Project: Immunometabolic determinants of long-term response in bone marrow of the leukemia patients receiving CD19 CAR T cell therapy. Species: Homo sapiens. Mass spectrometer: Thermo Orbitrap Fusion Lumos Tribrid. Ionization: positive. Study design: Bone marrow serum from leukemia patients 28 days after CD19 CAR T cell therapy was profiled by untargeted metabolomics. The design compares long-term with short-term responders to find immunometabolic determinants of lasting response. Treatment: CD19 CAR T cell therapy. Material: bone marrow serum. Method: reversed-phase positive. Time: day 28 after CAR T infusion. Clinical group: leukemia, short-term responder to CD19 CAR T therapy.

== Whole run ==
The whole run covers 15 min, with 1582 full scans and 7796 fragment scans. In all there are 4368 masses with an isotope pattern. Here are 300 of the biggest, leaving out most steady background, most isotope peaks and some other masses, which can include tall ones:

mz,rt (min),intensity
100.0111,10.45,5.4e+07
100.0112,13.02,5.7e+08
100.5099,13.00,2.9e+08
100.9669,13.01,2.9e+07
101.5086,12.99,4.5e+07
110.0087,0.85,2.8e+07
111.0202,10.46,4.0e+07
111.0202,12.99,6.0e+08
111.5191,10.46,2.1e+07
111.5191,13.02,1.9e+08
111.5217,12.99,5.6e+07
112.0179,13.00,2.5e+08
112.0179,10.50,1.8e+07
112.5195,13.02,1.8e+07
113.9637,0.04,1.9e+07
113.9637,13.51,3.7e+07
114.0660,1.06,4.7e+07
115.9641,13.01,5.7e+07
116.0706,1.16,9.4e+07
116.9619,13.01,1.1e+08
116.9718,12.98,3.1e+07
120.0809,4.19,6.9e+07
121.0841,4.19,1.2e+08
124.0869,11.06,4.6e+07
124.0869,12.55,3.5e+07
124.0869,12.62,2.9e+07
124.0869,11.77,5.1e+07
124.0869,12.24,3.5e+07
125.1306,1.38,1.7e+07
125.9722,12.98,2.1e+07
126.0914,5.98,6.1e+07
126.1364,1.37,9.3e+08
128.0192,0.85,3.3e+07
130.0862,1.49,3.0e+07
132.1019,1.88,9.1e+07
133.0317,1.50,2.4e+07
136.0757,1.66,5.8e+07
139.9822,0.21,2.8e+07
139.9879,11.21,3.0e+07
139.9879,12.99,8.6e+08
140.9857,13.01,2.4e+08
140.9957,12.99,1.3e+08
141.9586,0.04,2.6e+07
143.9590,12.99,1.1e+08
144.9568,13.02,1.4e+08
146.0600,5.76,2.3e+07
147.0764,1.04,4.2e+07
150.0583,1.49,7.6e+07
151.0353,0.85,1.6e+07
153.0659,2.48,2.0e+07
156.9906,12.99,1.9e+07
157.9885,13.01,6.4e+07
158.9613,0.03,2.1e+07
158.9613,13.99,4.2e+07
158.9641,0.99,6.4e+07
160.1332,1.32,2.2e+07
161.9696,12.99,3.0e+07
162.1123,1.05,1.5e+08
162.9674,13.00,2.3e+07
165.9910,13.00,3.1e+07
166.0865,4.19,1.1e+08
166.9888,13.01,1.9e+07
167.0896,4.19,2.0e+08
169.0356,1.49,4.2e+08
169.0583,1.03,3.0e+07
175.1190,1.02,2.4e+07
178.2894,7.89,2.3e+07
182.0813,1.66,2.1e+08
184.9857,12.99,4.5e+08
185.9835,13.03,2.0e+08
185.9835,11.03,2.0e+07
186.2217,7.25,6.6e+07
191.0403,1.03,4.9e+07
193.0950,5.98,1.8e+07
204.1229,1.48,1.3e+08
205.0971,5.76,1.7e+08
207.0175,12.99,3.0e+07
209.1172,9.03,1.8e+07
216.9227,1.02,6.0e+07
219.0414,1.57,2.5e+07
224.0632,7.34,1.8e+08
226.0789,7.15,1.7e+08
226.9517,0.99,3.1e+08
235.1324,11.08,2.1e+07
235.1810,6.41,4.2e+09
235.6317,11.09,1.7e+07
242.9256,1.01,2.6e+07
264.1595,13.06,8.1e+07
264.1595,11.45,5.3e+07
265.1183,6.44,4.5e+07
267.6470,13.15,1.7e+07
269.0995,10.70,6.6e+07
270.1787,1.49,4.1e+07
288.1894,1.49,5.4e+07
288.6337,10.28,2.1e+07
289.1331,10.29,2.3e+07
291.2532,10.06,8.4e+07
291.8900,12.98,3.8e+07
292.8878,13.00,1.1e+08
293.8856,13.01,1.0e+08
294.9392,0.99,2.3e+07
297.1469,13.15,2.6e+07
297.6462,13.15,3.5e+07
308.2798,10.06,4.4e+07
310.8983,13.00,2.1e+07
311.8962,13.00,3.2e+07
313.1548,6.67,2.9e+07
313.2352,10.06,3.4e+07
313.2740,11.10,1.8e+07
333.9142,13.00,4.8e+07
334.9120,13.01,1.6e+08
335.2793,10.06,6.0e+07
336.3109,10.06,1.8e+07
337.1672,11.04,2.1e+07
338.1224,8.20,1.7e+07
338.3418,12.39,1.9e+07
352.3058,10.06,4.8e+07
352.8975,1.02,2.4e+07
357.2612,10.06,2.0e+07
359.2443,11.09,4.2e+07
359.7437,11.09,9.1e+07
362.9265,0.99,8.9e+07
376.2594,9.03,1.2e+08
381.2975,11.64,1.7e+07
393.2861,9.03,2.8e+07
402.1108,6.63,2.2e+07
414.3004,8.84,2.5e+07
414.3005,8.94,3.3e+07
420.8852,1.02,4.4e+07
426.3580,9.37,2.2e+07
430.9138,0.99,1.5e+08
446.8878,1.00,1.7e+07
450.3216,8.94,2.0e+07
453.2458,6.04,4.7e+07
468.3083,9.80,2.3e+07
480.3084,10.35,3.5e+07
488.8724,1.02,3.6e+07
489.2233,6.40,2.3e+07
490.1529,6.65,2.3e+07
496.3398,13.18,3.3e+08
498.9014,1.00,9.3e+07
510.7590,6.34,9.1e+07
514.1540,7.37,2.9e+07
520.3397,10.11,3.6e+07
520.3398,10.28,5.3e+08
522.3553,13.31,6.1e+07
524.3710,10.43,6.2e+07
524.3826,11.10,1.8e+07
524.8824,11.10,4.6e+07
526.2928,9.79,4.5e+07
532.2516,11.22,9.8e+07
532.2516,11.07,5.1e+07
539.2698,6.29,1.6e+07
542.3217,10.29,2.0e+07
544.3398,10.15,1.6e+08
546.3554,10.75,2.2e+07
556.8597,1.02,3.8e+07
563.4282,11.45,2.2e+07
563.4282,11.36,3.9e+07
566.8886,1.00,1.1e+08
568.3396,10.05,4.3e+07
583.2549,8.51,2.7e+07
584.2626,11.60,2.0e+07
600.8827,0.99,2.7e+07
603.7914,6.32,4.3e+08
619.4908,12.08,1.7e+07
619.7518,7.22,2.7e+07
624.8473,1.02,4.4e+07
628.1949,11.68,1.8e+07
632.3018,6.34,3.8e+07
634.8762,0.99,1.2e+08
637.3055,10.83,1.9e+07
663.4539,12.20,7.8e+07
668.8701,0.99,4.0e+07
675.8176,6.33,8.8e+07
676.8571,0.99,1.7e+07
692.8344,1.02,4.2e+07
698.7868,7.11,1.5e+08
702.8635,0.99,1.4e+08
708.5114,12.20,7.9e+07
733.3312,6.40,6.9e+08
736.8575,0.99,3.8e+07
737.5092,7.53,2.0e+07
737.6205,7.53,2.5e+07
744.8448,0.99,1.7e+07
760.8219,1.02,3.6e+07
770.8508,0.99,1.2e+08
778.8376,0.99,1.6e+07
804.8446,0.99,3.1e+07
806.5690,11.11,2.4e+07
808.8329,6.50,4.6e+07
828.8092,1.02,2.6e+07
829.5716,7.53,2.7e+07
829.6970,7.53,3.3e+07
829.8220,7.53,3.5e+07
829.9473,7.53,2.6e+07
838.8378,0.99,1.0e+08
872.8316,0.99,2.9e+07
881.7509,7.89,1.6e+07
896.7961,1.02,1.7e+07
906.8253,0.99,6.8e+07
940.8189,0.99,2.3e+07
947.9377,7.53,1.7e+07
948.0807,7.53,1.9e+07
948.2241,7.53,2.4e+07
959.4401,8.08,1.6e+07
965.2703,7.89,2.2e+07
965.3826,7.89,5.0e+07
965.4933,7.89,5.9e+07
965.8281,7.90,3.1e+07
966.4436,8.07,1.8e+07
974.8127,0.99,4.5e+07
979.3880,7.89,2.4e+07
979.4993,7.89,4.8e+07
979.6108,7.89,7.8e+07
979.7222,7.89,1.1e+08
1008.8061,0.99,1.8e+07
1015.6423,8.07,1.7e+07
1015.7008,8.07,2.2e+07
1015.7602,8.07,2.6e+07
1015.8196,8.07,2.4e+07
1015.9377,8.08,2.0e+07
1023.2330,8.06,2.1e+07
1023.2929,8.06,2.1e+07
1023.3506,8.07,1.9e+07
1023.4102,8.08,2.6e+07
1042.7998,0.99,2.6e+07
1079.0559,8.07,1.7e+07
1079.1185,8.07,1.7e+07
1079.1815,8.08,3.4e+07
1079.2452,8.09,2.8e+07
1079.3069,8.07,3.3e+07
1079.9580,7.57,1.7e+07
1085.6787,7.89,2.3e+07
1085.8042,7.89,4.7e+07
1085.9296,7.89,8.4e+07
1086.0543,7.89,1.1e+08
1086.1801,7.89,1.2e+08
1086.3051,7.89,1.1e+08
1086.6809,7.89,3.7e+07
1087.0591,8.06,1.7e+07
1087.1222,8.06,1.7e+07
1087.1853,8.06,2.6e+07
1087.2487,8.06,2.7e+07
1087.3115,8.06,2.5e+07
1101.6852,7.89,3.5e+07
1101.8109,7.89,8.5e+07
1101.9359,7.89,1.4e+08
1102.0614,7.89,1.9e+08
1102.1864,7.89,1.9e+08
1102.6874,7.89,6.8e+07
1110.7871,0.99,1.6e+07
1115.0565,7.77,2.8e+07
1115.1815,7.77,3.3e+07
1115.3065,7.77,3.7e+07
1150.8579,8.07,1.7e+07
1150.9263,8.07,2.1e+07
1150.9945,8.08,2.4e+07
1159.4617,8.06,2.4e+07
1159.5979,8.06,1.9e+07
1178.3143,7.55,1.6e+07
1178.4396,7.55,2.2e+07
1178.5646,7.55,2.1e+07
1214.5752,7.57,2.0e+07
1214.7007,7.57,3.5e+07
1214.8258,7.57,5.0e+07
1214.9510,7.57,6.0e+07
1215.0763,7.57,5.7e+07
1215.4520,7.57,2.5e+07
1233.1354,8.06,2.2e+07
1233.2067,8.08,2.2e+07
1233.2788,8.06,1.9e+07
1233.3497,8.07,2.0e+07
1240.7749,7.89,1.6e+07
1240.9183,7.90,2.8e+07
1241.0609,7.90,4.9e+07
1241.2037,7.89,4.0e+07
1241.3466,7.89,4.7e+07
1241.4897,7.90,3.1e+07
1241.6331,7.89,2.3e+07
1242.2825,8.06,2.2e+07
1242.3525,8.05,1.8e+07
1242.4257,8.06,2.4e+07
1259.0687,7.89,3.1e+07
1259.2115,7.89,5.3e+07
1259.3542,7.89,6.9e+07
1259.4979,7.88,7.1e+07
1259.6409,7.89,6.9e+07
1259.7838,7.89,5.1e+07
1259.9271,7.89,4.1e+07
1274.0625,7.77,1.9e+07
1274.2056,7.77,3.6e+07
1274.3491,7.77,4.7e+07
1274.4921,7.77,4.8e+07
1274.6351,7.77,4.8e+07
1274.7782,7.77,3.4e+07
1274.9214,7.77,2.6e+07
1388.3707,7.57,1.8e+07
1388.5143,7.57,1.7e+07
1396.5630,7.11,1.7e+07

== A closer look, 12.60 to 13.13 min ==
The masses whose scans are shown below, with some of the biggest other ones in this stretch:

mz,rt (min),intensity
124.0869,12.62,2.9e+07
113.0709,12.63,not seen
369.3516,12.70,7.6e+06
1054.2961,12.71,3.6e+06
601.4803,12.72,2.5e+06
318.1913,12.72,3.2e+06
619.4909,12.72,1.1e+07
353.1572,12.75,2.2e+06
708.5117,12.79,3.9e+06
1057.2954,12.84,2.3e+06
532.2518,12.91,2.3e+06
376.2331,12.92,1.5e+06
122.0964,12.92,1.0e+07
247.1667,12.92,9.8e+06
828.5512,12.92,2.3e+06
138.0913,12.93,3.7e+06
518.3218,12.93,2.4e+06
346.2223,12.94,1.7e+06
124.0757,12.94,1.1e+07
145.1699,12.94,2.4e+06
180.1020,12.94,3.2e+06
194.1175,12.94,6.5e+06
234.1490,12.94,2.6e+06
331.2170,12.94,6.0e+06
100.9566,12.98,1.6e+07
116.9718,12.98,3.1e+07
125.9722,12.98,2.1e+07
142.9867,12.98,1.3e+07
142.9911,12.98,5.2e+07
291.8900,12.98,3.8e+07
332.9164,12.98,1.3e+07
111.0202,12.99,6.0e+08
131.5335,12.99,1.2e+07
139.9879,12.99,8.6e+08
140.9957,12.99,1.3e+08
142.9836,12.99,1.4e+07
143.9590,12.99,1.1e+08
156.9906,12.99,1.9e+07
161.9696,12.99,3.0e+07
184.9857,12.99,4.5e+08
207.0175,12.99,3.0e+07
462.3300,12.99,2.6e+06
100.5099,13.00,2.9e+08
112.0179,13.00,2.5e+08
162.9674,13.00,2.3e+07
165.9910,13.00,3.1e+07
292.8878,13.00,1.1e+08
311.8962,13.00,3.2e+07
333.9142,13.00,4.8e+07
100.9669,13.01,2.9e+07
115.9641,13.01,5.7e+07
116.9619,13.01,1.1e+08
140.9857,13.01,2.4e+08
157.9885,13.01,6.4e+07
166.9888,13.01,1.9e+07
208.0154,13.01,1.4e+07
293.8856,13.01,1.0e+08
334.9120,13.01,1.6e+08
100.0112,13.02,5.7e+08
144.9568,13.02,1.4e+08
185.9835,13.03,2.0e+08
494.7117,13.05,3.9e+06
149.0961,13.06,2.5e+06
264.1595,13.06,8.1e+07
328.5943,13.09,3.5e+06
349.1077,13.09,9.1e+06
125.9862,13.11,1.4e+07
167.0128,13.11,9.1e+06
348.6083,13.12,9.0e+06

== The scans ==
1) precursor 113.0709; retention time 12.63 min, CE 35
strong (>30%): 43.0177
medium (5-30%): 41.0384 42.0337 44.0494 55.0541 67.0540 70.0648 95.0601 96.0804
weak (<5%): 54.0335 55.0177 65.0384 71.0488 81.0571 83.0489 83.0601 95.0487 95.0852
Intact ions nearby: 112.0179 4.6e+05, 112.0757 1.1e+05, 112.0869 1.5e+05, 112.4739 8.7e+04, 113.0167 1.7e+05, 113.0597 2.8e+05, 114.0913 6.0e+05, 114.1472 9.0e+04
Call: C5H9N2O+; most likely C5H8N2O as [M+H]+. No structure assigned. (p = 0.84).
Structure candidates for C5H8N2O [M+H]+, most likely first: 8% 4,5-dimethyl-1,3-oxazol-2-amine, Cc1nc(N)oc1C; 6% CC(=O)CC1(C)N=N1 (in silico); 3% 1-(4,5-dihydro-1H-pyrazol-3-yl)ethanone, CC(=O)C1=NNCC1; 83% none of these
Peak assignments: m/z 41.0384 C3H5+ (C2H4N2O lost); m/z 42.0337 C2H4N+ (C3H5NO lost); m/z 43.0177 C2H3O+ (C3H6N2 lost); m/z 44.0494 C2H6N+ (C3H3NO lost); m/z 55.0541 C4H7+ (CH2N2O lost); m/z 70.0648 C4H8N+ (HNCO lost); m/z 83.0601 C4H7N2+ (CH2O lost); m/z 95.0601 C5H7N2+ (H2O lost)

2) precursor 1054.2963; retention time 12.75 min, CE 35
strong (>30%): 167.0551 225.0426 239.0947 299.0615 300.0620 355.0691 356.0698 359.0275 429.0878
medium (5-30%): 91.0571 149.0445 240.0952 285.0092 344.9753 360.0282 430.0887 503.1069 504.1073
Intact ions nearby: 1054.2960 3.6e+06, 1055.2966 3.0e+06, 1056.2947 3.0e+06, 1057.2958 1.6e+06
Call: Reads as siloxane background ion. (p = 0.95)

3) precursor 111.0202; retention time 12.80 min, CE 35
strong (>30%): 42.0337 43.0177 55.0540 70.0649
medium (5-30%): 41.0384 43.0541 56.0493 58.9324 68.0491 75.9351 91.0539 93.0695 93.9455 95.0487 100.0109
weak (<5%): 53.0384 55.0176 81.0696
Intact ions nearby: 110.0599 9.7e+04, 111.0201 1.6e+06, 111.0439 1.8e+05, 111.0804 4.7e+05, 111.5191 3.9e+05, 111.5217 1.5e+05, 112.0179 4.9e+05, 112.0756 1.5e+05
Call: No annotation.

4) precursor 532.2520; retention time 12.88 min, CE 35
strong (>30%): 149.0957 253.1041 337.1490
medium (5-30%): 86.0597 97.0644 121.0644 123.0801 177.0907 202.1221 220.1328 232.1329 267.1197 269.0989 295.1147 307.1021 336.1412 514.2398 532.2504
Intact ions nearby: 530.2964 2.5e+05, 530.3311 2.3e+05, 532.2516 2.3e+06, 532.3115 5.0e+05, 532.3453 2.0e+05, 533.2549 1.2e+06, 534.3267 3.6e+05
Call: Losses from the precursor: H2O to 514.2398. Ranked ion formulas (unconfirmed): C26H39NNaO9+, score 0.78. If right, neutral C26H39NO9, [M+Na]+. Under C26H39NNaO9+: fragment formulas: 514.2398 C26H37NNaO8+, 337.1490 C14H25O9+, 336.1412 C15H23NNaO6+, 307.1021 C12H19O9+, 295.1147 C13H20NaO6+, 269.0989 C11H18NaO6+, 267.1197 C12H20NaO5+, 253.1041 C11H18NaO5+, 232.1329 C14H18NO2+, 220.1328 C13H18NO2+, 202.1221 C13H16NO+, 177.0907 C11H13O2+, 149.0957 C10H13O+, 123.0801 C8H11O+, 121.0644 C8H9O+, 97.0644 C6H9O+, 86.0597 C4H8NO+.

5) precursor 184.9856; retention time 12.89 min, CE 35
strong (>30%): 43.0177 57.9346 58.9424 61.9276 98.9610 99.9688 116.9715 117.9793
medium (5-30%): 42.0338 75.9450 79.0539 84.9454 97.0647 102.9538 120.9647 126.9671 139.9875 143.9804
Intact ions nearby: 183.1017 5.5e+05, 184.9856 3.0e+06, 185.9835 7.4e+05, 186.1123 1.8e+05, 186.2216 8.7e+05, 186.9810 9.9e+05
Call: Reads as inorganic or metal-containing ion. (p = 0.80)

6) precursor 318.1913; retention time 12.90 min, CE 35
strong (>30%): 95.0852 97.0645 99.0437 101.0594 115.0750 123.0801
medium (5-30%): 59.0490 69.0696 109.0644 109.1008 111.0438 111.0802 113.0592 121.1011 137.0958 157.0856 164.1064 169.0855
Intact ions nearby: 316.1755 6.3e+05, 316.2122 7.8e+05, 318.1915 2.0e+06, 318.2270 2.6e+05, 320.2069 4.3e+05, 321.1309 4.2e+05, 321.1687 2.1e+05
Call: C15H28NO6+; most likely C15H24O6 as [M+NH4]+. No structure assigned. (p = 0.87).
Structure candidates for C15H24O6 [M+NH4]+, most likely first: 11% CC=COC1C(C2COC(C)(C)O2)OC2OC(C)(C)OC21; 89% none of these
Peak assignments: m/z 59.0490 C3H7O+; m/z 69.0696 C5H9+; m/z 95.0852 C7H11+; m/z 97.0645 C6H9O+; m/z 99.0437 C5H7O2+; m/z 101.0594 C5H9O2+; m/z 109.0644 C7H9O+; m/z 109.1008 C8H13+; m/z 111.0438 C6H7O2+; m/z 111.0802 C7H11O+; m/z 113.0592 C6H9O2+; m/z 115.0750 C6H11O2+; m/z 121.1011 C9H13+; m/z 123.0801 C8H11O+; m/z 137.0958 C9H13O+; m/z 157.0856 C8H13O3+; m/z 164.1064 C10H14NO+; m/z 169.0855 C9H13O3+

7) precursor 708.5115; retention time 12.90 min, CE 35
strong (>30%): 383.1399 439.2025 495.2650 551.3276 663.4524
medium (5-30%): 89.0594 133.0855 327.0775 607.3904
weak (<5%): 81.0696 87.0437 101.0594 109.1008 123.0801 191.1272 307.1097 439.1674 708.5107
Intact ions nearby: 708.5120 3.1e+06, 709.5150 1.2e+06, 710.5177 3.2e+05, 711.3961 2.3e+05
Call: Losses from the precursor: C2H7N to 663.4524. Ranked ion formulas (unconfirmed): C44H71NO4P+, score 0.16.

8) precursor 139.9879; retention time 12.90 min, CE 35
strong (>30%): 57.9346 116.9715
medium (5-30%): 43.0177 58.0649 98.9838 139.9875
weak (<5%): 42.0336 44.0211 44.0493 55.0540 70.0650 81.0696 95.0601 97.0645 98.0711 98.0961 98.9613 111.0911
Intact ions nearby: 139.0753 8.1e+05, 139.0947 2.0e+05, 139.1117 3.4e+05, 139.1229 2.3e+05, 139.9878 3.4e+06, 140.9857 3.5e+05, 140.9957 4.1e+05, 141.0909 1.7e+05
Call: Reads as inorganic or metal-containing ion. (p = 0.80)

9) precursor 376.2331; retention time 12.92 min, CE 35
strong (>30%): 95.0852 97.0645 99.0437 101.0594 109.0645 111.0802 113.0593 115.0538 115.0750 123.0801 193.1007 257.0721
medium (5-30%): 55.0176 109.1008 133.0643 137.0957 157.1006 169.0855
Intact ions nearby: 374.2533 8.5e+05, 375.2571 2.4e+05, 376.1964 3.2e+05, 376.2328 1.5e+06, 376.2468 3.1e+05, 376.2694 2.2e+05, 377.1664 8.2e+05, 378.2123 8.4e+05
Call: Tentative composition C18H34NO7+. (p = 0.76).
Peak assignments: m/z 55.0176 C3H3O+; m/z 95.0852 C7H11+; m/z 97.0645 C6H9O+; m/z 99.0437 C5H7O2+; m/z 101.0594 C5H9O2+; m/z 109.0645 C7H9O+; m/z 109.1008 C8H13+; m/z 111.0802 C7H11O+; m/z 113.0593 C6H9O2+; m/z 115.0538 C9H7+; m/z 115.0750 C6H11O2+; m/z 123.0801 C8H11O+; m/z 133.0643 C9H9O+; m/z 137.0957 C9H13O+; m/z 157.1006 C12H13+; m/z 169.0855 C9H13O3+; m/z 193.1007 C15H13+

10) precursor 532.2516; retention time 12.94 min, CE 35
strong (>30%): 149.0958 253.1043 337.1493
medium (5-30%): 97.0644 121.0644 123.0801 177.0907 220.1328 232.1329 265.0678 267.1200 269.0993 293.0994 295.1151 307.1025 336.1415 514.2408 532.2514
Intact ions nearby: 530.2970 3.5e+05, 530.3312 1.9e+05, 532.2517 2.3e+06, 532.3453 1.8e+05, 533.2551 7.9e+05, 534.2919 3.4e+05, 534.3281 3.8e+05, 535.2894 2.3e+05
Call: Ranked ion formulas (unconfirmed): C26H39NNaO9+, score 0.78. If right, neutral C26H39NO9, [M+Na]+. Under C26H39NNaO9+: peaks explained: 514.2408 C26H37NNaO8+, 337.1493 C14H25O9+, 336.1415 C15H23NNaO6+, 295.1151 C13H20NaO6+, 293.0994 C13H18NaO6+, 269.0993 C11H18NaO6+, 267.1200 C12H20NaO5+, 265.0678 C11H14NaO6+, 253.1043 C11H18NaO5+, 232.1329 C14H18NO2+, 220.1328 C13H18NO2+, 177.0907 C11H13O2+, 149.0958 C10H13O+, 123.0801 C8H11O+, 121.0644 C8H9O+, 97.0644 C6H9O+.

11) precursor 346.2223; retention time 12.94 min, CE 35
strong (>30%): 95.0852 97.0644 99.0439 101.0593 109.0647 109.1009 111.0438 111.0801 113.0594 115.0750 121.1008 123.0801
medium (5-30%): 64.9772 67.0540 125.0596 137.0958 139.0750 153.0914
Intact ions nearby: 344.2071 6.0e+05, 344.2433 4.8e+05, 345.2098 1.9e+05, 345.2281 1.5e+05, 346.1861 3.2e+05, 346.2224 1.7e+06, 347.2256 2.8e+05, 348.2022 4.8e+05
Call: C17H32NO6+; most likely C17H28O6 as [M+NH4]+. No structure assigned. (p = 0.84).
Peak assignments: m/z 67.0540 C5H7+; m/z 95.0852 C7H11+; m/z 97.0644 C6H9O+; m/z 99.0439 C5H7O2+; m/z 101.0593 C5H9O2+; m/z 109.0647 C7H9O+; m/z 109.1009 C8H13+; m/z 111.0438 C6H7O2+; m/z 111.0801 C7H11O+; m/z 113.0594 C6H9O2+; m/z 115.0750 C6H11O2+; m/z 121.1008 C9H13+; m/z 123.0801 C8H11O+; m/z 125.0596 C7H9O2+; m/z 137.0958 C9H13O+; m/z 139.0750 C8H11O2+; m/z 153.0914 C9H13O2+

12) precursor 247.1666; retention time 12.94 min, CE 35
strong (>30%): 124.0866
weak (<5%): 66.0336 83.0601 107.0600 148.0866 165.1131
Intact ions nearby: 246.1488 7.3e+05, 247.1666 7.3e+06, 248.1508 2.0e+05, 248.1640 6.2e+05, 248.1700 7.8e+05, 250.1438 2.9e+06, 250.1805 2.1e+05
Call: Tentative composition C12H19N6+. (p = 0.74).
Peak assignments: m/z 124.0866 C6H10N3+

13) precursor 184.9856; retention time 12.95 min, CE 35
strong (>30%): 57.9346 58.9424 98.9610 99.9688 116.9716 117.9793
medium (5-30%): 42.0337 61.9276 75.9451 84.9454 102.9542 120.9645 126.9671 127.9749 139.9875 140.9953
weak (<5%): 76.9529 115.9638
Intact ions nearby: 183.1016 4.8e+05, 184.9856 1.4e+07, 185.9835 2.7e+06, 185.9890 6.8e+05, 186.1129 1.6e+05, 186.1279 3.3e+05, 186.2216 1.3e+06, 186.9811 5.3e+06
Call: Reads as inorganic or metal-containing ion. (p = 0.80)

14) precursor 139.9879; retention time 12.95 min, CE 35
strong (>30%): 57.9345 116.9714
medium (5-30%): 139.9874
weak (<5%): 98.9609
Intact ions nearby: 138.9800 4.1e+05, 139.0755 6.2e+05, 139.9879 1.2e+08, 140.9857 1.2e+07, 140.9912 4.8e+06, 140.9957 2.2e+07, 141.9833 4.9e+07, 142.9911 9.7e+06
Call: Reads as inorganic or metal-containing ion. (p = 0.80)

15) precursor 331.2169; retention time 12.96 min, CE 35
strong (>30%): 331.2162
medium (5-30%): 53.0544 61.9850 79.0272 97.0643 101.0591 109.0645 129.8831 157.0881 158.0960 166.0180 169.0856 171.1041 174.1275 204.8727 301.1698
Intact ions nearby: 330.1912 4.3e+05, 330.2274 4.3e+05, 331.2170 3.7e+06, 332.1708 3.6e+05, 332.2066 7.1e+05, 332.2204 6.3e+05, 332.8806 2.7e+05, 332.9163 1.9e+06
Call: Tentative composition C23H27N2+. This scan alone may not settle the call. (p = 0.83).
Structure candidates for C23H26N2 [M+H]+, most likely first: 5% Leucomalachite green, CN(C)c1ccc(C(c2ccccc2)c2ccc(N(C)C)cc2)cc1; 5% CN(C)c1ccc(C#CCCCC#Cc2ccc(N(C)C)cc2)cc1; 90% none of these
Peak assignments: m/z 157.0881 C11H11N+•; m/z 158.0960 C11H12N+; m/z 171.1041 C12H13N+•; m/z 174.1275 C12H16N+; m/z 301.1698 C21H21N2+ (C2H6 lost); m/z 331.2162 C23H27N2+ precursor

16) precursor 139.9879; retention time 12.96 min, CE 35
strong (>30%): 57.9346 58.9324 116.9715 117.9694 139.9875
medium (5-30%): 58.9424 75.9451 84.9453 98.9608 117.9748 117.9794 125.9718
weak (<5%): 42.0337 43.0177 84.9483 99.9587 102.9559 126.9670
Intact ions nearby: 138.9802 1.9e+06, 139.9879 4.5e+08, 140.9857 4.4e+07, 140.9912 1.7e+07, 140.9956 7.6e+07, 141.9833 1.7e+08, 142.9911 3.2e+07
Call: Reads as inorganic or metal-containing ion. (p = 0.80)

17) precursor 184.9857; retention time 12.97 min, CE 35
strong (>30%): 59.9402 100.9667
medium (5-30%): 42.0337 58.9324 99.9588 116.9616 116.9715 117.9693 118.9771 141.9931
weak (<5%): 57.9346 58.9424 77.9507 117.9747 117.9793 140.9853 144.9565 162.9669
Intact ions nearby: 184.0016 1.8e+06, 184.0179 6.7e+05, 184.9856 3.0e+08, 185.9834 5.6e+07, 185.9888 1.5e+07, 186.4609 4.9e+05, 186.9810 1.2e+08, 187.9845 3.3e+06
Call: Reads as inorganic or metal-containing ion. (p = 0.80)

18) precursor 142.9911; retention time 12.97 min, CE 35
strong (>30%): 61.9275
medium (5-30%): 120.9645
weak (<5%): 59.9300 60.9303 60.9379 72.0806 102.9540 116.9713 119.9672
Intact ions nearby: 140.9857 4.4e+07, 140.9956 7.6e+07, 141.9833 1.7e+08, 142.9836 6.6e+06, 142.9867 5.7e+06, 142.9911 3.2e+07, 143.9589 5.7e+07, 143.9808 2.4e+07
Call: Reads as inorganic or metal-containing ion. (p = 0.80)

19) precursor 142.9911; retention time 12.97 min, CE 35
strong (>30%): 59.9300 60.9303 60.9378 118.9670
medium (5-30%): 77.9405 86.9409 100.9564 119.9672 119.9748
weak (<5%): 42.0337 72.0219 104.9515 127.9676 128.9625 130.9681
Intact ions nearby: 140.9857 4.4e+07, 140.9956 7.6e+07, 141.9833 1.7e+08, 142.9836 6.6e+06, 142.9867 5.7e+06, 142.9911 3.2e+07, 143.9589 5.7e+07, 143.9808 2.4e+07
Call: Reads as inorganic or metal-containing ion. (p = 0.80)

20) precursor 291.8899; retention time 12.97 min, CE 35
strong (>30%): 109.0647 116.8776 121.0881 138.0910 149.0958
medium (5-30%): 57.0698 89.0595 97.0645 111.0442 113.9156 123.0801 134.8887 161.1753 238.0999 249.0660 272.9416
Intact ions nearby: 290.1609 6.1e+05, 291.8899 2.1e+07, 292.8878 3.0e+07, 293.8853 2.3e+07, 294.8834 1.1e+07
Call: Unknown.

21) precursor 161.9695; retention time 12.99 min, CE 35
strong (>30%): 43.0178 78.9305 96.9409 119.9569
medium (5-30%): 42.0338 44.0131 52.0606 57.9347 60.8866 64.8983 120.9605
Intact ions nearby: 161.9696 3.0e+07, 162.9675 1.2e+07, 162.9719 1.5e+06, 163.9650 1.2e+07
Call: Reads as inorganic or metal-containing ion. (p = 0.80)

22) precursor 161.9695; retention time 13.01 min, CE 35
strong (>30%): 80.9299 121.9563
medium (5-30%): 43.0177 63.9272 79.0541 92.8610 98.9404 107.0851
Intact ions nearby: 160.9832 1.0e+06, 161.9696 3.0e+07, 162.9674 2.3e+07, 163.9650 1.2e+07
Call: Reads as inorganic or metal-containing ion. (p = 0.80)

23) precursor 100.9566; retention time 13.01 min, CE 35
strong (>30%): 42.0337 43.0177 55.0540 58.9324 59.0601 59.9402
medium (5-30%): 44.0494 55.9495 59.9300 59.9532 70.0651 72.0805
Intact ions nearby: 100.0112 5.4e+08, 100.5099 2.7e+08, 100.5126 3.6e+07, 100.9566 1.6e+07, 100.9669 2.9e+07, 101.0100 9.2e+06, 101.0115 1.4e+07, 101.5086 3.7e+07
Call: Unassigned. The spectrum may be mixed.

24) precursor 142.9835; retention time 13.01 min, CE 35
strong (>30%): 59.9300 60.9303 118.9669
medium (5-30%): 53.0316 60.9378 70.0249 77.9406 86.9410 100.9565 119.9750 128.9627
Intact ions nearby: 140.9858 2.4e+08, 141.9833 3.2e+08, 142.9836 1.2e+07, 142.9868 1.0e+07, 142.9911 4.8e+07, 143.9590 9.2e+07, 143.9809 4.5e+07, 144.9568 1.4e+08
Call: Reads as inorganic or metal-containing ion. (p = 0.80) The spectrum may be mixed.

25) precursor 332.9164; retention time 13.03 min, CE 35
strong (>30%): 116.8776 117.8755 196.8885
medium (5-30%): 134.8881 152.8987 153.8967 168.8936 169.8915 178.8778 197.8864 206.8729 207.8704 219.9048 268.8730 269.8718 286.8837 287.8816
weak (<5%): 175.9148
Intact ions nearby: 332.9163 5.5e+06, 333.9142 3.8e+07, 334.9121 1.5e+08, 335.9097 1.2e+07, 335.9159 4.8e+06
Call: Reads as inorganic or metal-containing ion. (p = 0.80)

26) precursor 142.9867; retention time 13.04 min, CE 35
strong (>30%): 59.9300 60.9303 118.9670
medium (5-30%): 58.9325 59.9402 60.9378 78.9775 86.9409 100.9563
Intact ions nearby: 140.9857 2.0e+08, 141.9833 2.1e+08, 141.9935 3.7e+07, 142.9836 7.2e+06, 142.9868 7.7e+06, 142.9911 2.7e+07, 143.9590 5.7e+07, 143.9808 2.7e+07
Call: Reads as inorganic or metal-containing ion. (p = 0.80) The spectrum may be mixed.

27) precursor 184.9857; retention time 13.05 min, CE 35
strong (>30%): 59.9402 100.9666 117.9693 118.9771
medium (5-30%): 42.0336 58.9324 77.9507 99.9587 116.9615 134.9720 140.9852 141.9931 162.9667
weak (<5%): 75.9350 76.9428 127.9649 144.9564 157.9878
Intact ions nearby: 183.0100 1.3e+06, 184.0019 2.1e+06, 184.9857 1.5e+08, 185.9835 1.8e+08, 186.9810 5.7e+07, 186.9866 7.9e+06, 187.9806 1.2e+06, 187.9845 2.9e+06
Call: Reads as inorganic or metal-containing ion. (p = 0.80)

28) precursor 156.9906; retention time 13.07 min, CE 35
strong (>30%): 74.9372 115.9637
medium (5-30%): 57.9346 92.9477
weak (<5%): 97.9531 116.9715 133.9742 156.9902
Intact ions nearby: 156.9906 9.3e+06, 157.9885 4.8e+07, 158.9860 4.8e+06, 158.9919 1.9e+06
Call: Reads as inorganic or metal-containing ion. (p = 0.80)

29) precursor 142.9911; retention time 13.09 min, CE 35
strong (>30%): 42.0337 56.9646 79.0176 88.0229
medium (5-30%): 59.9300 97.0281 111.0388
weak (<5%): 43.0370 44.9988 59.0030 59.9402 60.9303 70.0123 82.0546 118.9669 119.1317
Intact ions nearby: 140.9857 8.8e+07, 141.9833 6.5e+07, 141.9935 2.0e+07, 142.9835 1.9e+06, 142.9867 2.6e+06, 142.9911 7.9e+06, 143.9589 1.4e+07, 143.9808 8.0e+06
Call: Reads as inorganic or metal-containing ion. This scan alone may not settle the call. (p = 0.78)

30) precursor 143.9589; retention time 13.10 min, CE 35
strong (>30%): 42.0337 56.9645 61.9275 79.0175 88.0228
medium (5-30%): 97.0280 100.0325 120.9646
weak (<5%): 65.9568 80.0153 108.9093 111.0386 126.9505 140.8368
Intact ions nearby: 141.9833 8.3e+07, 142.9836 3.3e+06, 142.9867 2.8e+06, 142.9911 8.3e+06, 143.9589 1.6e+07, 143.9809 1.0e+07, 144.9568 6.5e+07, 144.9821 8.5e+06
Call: Reads as inorganic or metal-containing ion. This scan alone may not settle the call. (p = 0.78)

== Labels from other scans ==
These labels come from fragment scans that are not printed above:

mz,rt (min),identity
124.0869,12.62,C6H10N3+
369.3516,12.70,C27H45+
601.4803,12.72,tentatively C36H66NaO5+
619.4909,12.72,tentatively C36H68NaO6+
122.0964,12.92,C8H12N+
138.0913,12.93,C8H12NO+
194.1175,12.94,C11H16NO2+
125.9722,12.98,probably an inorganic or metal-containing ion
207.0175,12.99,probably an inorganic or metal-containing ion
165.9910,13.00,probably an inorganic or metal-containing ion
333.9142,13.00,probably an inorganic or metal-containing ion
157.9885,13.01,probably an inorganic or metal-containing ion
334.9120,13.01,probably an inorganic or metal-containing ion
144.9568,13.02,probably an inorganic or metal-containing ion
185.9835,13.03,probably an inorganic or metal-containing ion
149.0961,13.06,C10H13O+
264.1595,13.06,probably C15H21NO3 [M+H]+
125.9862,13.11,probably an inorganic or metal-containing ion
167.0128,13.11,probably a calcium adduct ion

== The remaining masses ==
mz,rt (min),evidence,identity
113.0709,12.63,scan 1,"probably C5H8N2O [M+H]+ (not in the survey scan, so doubtful)"
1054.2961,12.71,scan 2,probably a siloxane background ion
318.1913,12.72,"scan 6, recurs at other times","probably C15H24O6 [M+NH4]+ (perhaps background, or a peak's tail)"
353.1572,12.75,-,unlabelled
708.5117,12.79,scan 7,unlabelled
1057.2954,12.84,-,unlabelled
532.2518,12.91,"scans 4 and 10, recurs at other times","unlabelled (perhaps background, or a peak's tail)"
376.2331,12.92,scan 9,tentatively C18H34NO7+
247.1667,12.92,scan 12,tentatively C12H19N6+
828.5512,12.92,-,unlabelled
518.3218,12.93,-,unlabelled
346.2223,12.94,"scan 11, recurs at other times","probably C17H28O6 [M+NH4]+ (perhaps background, or a peak's tail)"
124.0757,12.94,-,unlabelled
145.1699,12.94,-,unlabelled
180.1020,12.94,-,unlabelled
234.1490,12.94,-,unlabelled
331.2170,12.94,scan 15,tentatively C23H27N2+
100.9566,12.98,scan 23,unlabelled
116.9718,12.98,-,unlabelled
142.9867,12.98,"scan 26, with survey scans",probably an isotope peak of 139.9879
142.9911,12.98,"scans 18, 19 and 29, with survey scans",probably an isotope peak of 140.9957
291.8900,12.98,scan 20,unlabelled
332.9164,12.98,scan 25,probably an inorganic or metal-containing ion
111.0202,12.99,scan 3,unlabelled
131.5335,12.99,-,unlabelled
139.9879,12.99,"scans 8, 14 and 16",probably an inorganic or metal-containing ion
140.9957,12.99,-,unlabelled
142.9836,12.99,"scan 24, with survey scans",probably an isotope peak of 140.9857
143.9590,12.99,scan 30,probably an inorganic or metal-containing ion
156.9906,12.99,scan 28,probably an inorganic or metal-containing ion
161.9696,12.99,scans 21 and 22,probably an inorganic or metal-containing ion
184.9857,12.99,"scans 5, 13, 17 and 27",probably an inorganic or metal-containing ion
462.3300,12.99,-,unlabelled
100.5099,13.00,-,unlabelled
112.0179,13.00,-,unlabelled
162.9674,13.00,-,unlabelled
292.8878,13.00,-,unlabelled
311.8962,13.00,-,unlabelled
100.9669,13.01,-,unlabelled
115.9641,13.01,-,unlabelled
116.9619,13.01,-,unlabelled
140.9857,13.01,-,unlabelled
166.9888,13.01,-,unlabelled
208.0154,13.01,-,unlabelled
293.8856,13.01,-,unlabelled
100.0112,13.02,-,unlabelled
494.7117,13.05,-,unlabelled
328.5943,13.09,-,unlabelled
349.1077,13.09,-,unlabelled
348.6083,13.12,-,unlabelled